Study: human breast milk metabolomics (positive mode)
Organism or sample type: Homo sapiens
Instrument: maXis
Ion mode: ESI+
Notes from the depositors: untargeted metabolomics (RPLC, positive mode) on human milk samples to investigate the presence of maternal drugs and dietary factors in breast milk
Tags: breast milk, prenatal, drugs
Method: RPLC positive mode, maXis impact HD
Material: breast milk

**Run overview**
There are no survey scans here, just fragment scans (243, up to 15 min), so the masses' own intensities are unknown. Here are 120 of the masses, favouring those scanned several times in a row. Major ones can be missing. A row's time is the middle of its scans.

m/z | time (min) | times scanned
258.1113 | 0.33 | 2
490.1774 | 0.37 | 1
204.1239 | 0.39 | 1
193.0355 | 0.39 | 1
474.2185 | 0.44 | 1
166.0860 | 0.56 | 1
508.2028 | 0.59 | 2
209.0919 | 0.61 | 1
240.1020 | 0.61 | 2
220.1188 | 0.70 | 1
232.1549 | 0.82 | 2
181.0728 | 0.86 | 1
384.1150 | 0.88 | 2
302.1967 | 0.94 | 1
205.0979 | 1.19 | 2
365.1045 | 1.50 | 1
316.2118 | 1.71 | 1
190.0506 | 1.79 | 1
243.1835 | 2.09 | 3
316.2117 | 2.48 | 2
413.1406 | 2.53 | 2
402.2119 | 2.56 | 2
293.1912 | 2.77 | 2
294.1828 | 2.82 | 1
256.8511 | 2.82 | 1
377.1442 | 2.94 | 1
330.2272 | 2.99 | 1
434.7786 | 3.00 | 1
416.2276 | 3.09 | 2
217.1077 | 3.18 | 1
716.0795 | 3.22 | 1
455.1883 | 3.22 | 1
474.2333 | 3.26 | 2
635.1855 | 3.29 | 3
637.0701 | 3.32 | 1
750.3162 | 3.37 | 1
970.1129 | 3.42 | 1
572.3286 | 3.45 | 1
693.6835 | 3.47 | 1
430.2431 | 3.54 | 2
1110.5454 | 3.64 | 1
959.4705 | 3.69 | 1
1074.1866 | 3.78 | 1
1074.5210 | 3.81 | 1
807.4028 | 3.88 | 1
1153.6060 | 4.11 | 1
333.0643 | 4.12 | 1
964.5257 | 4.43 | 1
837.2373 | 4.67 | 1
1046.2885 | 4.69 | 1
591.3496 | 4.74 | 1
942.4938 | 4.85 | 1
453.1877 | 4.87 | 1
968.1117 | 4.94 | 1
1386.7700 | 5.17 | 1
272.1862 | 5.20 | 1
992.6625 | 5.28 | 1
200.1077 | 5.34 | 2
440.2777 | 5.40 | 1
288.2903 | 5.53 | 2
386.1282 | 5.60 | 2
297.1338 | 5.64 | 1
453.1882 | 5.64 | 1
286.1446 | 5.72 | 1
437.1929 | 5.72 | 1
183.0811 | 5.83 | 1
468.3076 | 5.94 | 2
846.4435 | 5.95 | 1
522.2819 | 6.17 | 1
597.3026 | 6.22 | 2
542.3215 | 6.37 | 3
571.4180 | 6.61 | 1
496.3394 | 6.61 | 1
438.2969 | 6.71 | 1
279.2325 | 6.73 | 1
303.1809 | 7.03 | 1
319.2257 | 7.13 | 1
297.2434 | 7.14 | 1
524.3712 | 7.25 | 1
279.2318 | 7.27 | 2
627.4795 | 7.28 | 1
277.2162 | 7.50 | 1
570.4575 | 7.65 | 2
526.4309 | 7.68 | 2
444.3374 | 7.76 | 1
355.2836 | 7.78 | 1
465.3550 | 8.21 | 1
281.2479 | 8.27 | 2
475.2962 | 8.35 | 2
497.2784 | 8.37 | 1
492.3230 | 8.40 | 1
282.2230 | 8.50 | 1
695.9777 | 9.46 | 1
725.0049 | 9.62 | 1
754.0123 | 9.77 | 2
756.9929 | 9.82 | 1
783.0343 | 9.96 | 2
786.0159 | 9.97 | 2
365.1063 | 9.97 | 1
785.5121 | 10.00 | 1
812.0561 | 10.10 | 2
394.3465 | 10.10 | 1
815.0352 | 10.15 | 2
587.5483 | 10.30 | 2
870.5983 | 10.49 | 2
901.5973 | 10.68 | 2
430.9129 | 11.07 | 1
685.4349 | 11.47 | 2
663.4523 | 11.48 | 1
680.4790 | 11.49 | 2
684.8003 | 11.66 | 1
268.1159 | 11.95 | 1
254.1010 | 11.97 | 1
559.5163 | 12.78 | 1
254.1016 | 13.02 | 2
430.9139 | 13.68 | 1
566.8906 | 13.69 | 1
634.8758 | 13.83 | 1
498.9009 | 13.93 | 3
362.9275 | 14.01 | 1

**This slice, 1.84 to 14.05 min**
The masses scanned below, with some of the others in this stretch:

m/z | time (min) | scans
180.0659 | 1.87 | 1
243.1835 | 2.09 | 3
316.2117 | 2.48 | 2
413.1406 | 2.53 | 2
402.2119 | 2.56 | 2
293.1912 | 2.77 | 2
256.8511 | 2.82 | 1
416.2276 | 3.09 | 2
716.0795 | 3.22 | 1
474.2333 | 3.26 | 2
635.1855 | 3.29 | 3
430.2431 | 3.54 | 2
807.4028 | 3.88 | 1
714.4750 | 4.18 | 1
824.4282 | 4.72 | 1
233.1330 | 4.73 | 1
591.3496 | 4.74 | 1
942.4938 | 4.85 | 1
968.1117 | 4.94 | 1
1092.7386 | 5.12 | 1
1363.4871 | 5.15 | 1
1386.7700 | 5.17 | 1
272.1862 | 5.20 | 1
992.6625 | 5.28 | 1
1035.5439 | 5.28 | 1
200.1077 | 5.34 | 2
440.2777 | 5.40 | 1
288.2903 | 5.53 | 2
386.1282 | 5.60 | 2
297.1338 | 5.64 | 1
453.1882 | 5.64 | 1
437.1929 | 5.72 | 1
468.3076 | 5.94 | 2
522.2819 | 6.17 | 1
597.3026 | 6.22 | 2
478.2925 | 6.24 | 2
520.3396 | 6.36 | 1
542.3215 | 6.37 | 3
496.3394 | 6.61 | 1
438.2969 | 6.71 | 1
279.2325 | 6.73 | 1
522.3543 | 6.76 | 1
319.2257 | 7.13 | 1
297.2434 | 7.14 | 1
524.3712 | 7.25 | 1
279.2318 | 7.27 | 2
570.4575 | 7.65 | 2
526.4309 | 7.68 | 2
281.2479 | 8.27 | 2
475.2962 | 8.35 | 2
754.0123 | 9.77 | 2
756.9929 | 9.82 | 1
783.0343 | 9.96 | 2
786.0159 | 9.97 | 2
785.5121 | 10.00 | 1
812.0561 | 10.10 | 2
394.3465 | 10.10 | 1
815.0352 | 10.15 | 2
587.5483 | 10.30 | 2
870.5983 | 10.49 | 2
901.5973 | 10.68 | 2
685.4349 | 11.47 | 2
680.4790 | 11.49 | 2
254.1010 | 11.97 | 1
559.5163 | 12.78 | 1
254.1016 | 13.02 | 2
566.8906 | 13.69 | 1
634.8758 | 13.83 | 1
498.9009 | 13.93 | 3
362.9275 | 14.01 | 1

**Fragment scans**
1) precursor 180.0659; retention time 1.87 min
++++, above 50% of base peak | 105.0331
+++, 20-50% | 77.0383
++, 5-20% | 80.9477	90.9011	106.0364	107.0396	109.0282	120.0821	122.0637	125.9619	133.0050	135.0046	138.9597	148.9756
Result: Ion formula C9H10NO3+; adduct and structure open. Estimated probability 1.00.
Peak assignments:
  109.0282: C6H5O2+ (C3H5NO lost)
  105.0331: C7H5O+ (C2H5NO2 lost)
  77.0383: C6H5+

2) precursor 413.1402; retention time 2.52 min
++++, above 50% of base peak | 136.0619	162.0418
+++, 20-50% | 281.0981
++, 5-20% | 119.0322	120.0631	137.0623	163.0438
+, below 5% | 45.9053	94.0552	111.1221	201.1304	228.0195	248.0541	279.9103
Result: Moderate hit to N6-Threonylcarbamoyladenosine, CC(O)C(NC(=O)Nc1ncnc2c1ncn2C1OC(CO)C(O)C1O)C(=O)O; C15H20N6O8 as [M+H]+. The formula is firmer than the structure.
Peak assignments:
  162.0418: C6H4N5O+

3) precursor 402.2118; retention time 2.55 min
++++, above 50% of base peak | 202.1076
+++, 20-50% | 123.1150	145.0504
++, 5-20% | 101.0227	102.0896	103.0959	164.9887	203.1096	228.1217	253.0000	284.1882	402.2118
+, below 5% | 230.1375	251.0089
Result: C19H32NO8+; most likely C19H31NO8 as [M+H]+. No structure assigned. Estimated probability 0.93.
Peak assignments:
  402.2118: C19H32NO8+ precursor
  284.1882: C15H26NO4+
  230.1375: C11H20NO4+
  228.1217: C11H18NO4+
  202.1076: C9H16NO4+
  145.0504: C6H9O4+
  101.0227: C4H5O3+
Chance of each structure for C19H31NO8 [M+H]+:
  CC1(C)CC(OC(=O)CCC(=O)O)CC(C)(C)N1CCOC(=O)CCC(=O)O (in silico) (22%)
  something else (78%)

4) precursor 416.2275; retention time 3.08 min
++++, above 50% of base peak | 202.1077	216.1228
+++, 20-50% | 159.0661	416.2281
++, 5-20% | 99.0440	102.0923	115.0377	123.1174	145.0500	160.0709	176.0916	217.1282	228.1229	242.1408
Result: C20H34NO8+; most likely C20H33NO8 as [M+H]+. No structure assigned. Estimated probability 0.96.
Peak assignments:
  416.2281: C20H34NO8+ precursor
  242.1408: C12H20NO4+
  228.1229: C11H18NO4+
  216.1228: C10H18NO4+
  202.1077: C9H16NO4+
  176.0916: C7H14NO4+
  159.0661: C7H11O4+
  145.0500: C6H9O4+
  123.1174: C9H15+
  115.0377: C5H7O3+
  102.0923: C5H12NO+
  99.0440: C5H7O2+
Chance of each structure for C20H33NO8 [M+H]+:
  COC(=O)CCC(=O)OCCN1C(C)(C)CC(OC(=O)CCC(=O)O)CC1(C)C (in silico) (17%)
  something else (83%)

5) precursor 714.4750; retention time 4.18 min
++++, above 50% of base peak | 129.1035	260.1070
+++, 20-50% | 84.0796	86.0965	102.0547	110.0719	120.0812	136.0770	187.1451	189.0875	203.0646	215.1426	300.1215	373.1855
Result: Fragments with one fitting formula: 120.0812 C8H10N+, 102.0547 C4H8NO2+, 86.0965 C5H12N+, 84.0796 C5H10N+.

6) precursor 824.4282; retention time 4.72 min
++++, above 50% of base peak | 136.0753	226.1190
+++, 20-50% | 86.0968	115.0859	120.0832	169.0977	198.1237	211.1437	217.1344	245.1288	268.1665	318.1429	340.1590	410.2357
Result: Fragments with one fitting formula: 115.0859 C5H11N2O+, 86.0968 C5H12N+.

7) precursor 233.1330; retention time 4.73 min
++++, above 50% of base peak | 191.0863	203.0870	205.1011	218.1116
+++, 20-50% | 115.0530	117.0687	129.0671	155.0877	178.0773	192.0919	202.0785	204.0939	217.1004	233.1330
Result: Ion formula C18H17+; adduct and structure open. Estimated probability 1.00.
Peak assignments:
  233.1330: C18H17+ precursor
  217.1004: C17H13+ (CH4 lost)
  205.1011: C16H13+ (C2H4 lost)
  203.0870: C16H11+ (C2H6 lost)
  191.0863: C15H11+ (C3H6 lost)
  117.0687: C9H9+
  115.0530: C9H7+

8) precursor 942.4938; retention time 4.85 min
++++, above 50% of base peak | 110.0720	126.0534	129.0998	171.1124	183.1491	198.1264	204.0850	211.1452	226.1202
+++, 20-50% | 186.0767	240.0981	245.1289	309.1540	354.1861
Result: No annotation.

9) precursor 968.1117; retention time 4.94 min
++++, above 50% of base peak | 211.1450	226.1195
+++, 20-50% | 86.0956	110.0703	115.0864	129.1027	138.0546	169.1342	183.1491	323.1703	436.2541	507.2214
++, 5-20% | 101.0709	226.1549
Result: Fragments with one fitting formula: 115.0864 C5H11N2O+, 101.0709 C4H9N2O+, 86.0956 C5H12N+.

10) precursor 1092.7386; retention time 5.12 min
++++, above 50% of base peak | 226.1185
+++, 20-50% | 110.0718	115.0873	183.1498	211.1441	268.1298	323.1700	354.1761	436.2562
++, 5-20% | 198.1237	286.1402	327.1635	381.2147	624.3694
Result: Fragments with one fitting formula: 115.0873 C5H11N2O+.

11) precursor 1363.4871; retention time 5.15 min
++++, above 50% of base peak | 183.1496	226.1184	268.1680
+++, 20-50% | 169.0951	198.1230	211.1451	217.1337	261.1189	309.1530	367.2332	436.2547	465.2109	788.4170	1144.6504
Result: Not annotated.

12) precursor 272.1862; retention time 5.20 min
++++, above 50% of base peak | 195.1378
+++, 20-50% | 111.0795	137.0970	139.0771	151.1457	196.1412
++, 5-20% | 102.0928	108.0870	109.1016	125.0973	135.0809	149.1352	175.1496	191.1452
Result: C14H26NO4+; most likely C14H22O4 as [M+NH4]+. No structure assigned. Estimated probability 0.92.
Peak assignments:
  195.1378: C12H19O2+ (C2H7NO2 lost)
  191.1452: C13H19O+
  175.1496: C13H19+
  139.0771: C8H11O2+
  137.0970: C9H13O+
  135.0809: C9H11O+
  125.0973: C8H13O+
  111.0795: C7H11O+
  109.1016: C8H13+

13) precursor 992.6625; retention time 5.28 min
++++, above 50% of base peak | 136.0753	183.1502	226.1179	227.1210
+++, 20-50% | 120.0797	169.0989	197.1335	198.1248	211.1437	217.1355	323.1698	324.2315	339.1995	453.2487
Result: No annotation.

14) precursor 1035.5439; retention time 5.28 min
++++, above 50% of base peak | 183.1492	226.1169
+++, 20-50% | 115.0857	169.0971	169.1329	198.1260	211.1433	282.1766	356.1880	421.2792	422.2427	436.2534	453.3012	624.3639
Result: Fragments with one fitting formula: 115.0857 C5H11N2O+.

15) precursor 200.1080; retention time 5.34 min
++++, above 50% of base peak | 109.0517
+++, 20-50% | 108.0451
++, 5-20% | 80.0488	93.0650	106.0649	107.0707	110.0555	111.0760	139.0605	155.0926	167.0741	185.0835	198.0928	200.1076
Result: C13H14NO+; most likely C13H13NO as [M+H]+. No structure assigned. Estimated probability 0.94.
Peak assignments:
  200.1076: C13H14NO+ precursor
  108.0451: C6H6NO+ (C7H8 lost)
  106.0649: C7H8N+ (C6H6O lost)
  80.0488: C5H6N+

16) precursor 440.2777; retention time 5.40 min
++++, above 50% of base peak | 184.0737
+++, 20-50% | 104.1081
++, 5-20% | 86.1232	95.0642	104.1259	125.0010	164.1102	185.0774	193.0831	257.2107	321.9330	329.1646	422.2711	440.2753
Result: Level 3: LPC 12:0 | C20H42NO7P | [M+H]+.
Peak assignments:
  440.2753: C20H43NO7P+ precursor
  422.2711: C20H41NO6P+ (H2O lost)
  257.2107: C15H29O3+
  184.0737: C5H15NO4P+
  125.0010: C2H6O4P+
  104.1081: C5H14NO+

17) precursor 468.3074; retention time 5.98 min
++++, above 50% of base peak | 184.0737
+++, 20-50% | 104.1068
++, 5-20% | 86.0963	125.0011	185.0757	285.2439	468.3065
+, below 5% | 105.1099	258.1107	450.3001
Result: Fragments are those of a lysophosphatidylcholine. Mass fits LPC 14:0, C22H46NO7P, as [M+H]+. The spectrum gives chain length, not branching or attachment site.
Peak assignments:
  468.3065: C22H47NO7P+ precursor
  450.3001: C22H45NO6P+ (H2O lost)
  285.2439: C17H33O3+
  258.1107: C8H21NO6P+
  184.0737: C5H15NO4P+
  125.0011: C2H6O4P+
  104.1068: C5H14NO+
  86.0963: C5H12N+

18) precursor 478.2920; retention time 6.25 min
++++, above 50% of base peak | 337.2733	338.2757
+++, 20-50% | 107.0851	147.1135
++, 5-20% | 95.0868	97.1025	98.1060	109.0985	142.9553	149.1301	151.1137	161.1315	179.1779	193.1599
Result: Fragments are those of a lysophosphatidylethanolamine. Mass fits LPE 18:2, C23H44NO7P, as [M+H]+.
Peak assignments:
  337.2733: C21H37O3+
  193.1599: C13H21O+
  161.1315: C12H17+
  151.1137: C10H15O+
  107.0851: C8H11+
  97.1025: C7H13+
  95.0868: C7H11+

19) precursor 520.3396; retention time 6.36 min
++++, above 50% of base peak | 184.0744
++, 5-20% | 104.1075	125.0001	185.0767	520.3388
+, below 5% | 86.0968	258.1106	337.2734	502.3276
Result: lysophosphatidylcholine; LPC 18:2; C26H50NO7P; [M+H]+.
Peak assignments:
  520.3388: C26H51NO7P+ precursor
  502.3276: C26H49NO6P+ (H2O lost)
  125.0001: C2H6O4P+
  104.1075: C5H14NO+

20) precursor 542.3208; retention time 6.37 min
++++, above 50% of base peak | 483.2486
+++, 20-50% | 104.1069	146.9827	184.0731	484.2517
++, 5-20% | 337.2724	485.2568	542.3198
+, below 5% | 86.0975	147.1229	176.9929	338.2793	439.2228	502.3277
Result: Comes out with scan 19, and the two masses fit one molecule, C26H50NO7P, as [M+H]+ there and [M+Na]+ here. So this ion is probably C26H50NNaO7P+.
Peak assignments:
  542.3198: C26H50NNaO7P+ precursor
  483.2486: C23H41NaO7P+ (C3H9N lost)
  439.2228: C21H37NaO6P+
  146.9827: C2H5NaO4P+
  104.1069: C5H14NO+

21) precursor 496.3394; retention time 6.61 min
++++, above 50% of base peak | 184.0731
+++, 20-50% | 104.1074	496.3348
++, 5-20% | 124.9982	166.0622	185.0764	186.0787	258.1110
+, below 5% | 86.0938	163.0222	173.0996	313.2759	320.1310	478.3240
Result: Level 3: LPC 16:0 | C24H50NO7P | [M+H]+.
Peak assignments:
  313.2759: C19H37O3+
  184.0731: C5H15NO4P+
  166.0622: C5H13NO3P+
  104.1074: C5H14NO+

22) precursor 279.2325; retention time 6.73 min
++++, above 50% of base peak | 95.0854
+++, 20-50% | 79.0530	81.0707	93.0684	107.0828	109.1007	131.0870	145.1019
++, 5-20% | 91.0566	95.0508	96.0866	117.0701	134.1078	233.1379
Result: Ion formula C18H31O2+; adduct and structure open. Estimated probability 0.96.
Peak assignments:
  145.1019: C11H13+
  131.0870: C10H11+
  117.0701: C9H9+
  109.1007: C8H13+
  95.0854: C7H11+
  95.0508: C6H7O+
  81.0707: C6H9+
  79.0530: C6H7+

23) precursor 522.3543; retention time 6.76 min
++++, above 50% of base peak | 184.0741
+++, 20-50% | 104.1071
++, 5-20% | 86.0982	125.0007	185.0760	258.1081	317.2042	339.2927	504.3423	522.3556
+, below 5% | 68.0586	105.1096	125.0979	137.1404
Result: lysophosphatidylcholine; LPC 18:1; C26H52NO7P; [M+H]+.
Peak assignments:
  522.3556: C26H53NO7P+ precursor
  504.3423: C26H51NO6P+ (H2O lost)
  258.1081: C8H21NO6P+
  184.0741: C5H15NO4P+
  125.0979: C8H13O+
  125.0007: C2H6O4P+
  104.1071: C5H14NO+
  86.0982: C5H12N+

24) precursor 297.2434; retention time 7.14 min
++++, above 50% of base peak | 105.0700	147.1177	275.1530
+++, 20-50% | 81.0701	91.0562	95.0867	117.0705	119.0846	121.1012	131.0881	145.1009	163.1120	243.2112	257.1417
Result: Ion formula C18H33O3+; adduct and structure open. Estimated probability 0.94.
Peak assignments:
  243.2112: C18H27+ (3 H2O lost)
  163.1120: C11H15O+
  147.1177: C11H15+
  145.1009: C11H13+
  121.1012: C9H13+
  119.0846: C9H11+
  117.0705: C9H9+
  105.0700: C8H9+
  95.0867: C7H11+
  81.0701: C6H9+

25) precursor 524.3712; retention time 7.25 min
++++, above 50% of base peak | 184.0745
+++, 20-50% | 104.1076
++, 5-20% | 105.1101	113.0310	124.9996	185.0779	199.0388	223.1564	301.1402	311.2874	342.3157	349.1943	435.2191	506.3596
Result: Lipid: LPC 18:0 (C26H54NO7P, [M+H]+). The spectrum gives chain length, not branching or attachment site.
Peak assignments:
  506.3596: C26H53NO6P+ (H2O lost)
  342.3157: C24H40N+
  301.1402: C11H26O7P+
  124.9996: C2H6O4P+
  104.1076: C5H14NO+

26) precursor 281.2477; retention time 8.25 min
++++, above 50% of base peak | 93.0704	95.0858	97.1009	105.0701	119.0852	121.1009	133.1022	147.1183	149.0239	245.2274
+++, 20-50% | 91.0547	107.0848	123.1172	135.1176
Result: Ion formula C18H33O2+; adduct and structure open. Estimated probability 1.00. Likely class: Fatty Acyls.
Peak assignments:
  245.2274: C18H29+ (2 H2O lost)
  147.1183: C11H15+
  135.1176: C10H15+
  133.1022: C10H13+
  123.1172: C9H15+
  121.1009: C9H13+
  119.0852: C9H11+
  107.0848: C8H11+
  105.0701: C8H9+
  97.1009: C7H13+
  95.0858: C7H11+
  93.0704: C7H9+
  91.0547: C7H7+

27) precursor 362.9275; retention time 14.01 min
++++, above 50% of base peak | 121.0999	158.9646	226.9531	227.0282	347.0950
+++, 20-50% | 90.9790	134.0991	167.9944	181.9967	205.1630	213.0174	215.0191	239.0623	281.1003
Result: No confident match or formula.

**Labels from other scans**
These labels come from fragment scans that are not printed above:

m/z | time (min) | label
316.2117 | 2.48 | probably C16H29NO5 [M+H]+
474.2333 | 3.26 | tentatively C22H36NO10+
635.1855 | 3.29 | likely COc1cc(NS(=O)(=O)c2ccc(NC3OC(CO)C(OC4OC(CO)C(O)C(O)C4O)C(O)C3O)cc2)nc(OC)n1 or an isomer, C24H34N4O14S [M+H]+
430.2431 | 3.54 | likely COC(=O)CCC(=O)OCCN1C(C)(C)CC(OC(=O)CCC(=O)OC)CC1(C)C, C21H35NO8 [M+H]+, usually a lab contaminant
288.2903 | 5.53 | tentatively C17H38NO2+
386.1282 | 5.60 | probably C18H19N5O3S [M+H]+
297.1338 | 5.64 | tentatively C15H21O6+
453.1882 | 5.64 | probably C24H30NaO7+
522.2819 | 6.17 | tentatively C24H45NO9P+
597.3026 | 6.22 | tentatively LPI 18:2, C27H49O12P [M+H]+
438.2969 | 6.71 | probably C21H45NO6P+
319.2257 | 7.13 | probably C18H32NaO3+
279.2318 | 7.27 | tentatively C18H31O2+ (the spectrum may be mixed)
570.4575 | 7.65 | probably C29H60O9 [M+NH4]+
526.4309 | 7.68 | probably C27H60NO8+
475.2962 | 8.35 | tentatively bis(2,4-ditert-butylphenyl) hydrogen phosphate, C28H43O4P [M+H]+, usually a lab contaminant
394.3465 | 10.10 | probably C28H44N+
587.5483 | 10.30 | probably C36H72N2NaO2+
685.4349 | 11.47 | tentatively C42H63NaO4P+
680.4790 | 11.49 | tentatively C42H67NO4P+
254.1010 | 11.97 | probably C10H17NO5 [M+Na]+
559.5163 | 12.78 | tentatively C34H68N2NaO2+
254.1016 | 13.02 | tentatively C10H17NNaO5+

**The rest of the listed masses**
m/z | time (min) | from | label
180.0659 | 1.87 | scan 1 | C9H10NO3+
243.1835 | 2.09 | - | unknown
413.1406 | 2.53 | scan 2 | tentatively N6-Threonylcarbamoyladenosine or an isomer, C15H20N6O8 [M+H]+
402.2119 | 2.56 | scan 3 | probably C19H31NO8 [M+H]+
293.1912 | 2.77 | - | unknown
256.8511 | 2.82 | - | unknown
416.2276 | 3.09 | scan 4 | probably C20H33NO8 [M+H]+
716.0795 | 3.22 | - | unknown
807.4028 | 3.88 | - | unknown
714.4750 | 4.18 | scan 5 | unknown
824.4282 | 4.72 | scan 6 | unknown
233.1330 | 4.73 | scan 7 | C18H17+
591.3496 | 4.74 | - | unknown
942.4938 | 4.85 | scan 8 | unknown
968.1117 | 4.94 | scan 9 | unknown
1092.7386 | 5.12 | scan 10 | unknown
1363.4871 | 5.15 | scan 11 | unknown
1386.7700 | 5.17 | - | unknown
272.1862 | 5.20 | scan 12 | probably C14H22O4 [M+NH4]+
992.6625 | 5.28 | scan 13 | unknown
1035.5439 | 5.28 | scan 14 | unknown
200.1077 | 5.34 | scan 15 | probably C13H13NO [M+H]+
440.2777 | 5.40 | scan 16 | LPC 12:0, C20H42NO7P [M+H]+
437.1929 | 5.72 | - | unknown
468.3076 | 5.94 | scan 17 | LPC 14:0, C22H46NO7P [M+H]+
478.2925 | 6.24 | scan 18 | LPE 18:2, C23H44NO7P [M+H]+
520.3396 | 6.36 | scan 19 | LPC 18:2, C26H50NO7P [M+H]+
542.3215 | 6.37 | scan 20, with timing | probably [M+Na]+ of the molecule that gives 520.3396 (LPC 18:2)
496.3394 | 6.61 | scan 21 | LPC 16:0, C24H50NO7P [M+H]+
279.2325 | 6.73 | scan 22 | C18H31O2+
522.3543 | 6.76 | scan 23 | LPC 18:1, C26H52NO7P [M+H]+
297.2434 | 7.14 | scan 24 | C18H33O3+
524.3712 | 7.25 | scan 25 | LPC 18:0, C26H54NO7P [M+H]+
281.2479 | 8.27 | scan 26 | C18H33O2+
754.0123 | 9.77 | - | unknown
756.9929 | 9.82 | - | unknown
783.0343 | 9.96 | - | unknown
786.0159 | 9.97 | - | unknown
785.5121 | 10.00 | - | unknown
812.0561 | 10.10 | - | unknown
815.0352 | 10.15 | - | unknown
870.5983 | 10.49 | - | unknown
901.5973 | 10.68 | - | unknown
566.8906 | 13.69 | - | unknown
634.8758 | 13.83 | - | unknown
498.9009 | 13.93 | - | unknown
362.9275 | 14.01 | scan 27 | unknown

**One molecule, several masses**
- At 6.36 min, 2 masses probably come from one molecule, LPC 18:2 (C26H50NO7P): 520.3396 [M+H]+ and 542.3215 [M+Na]+.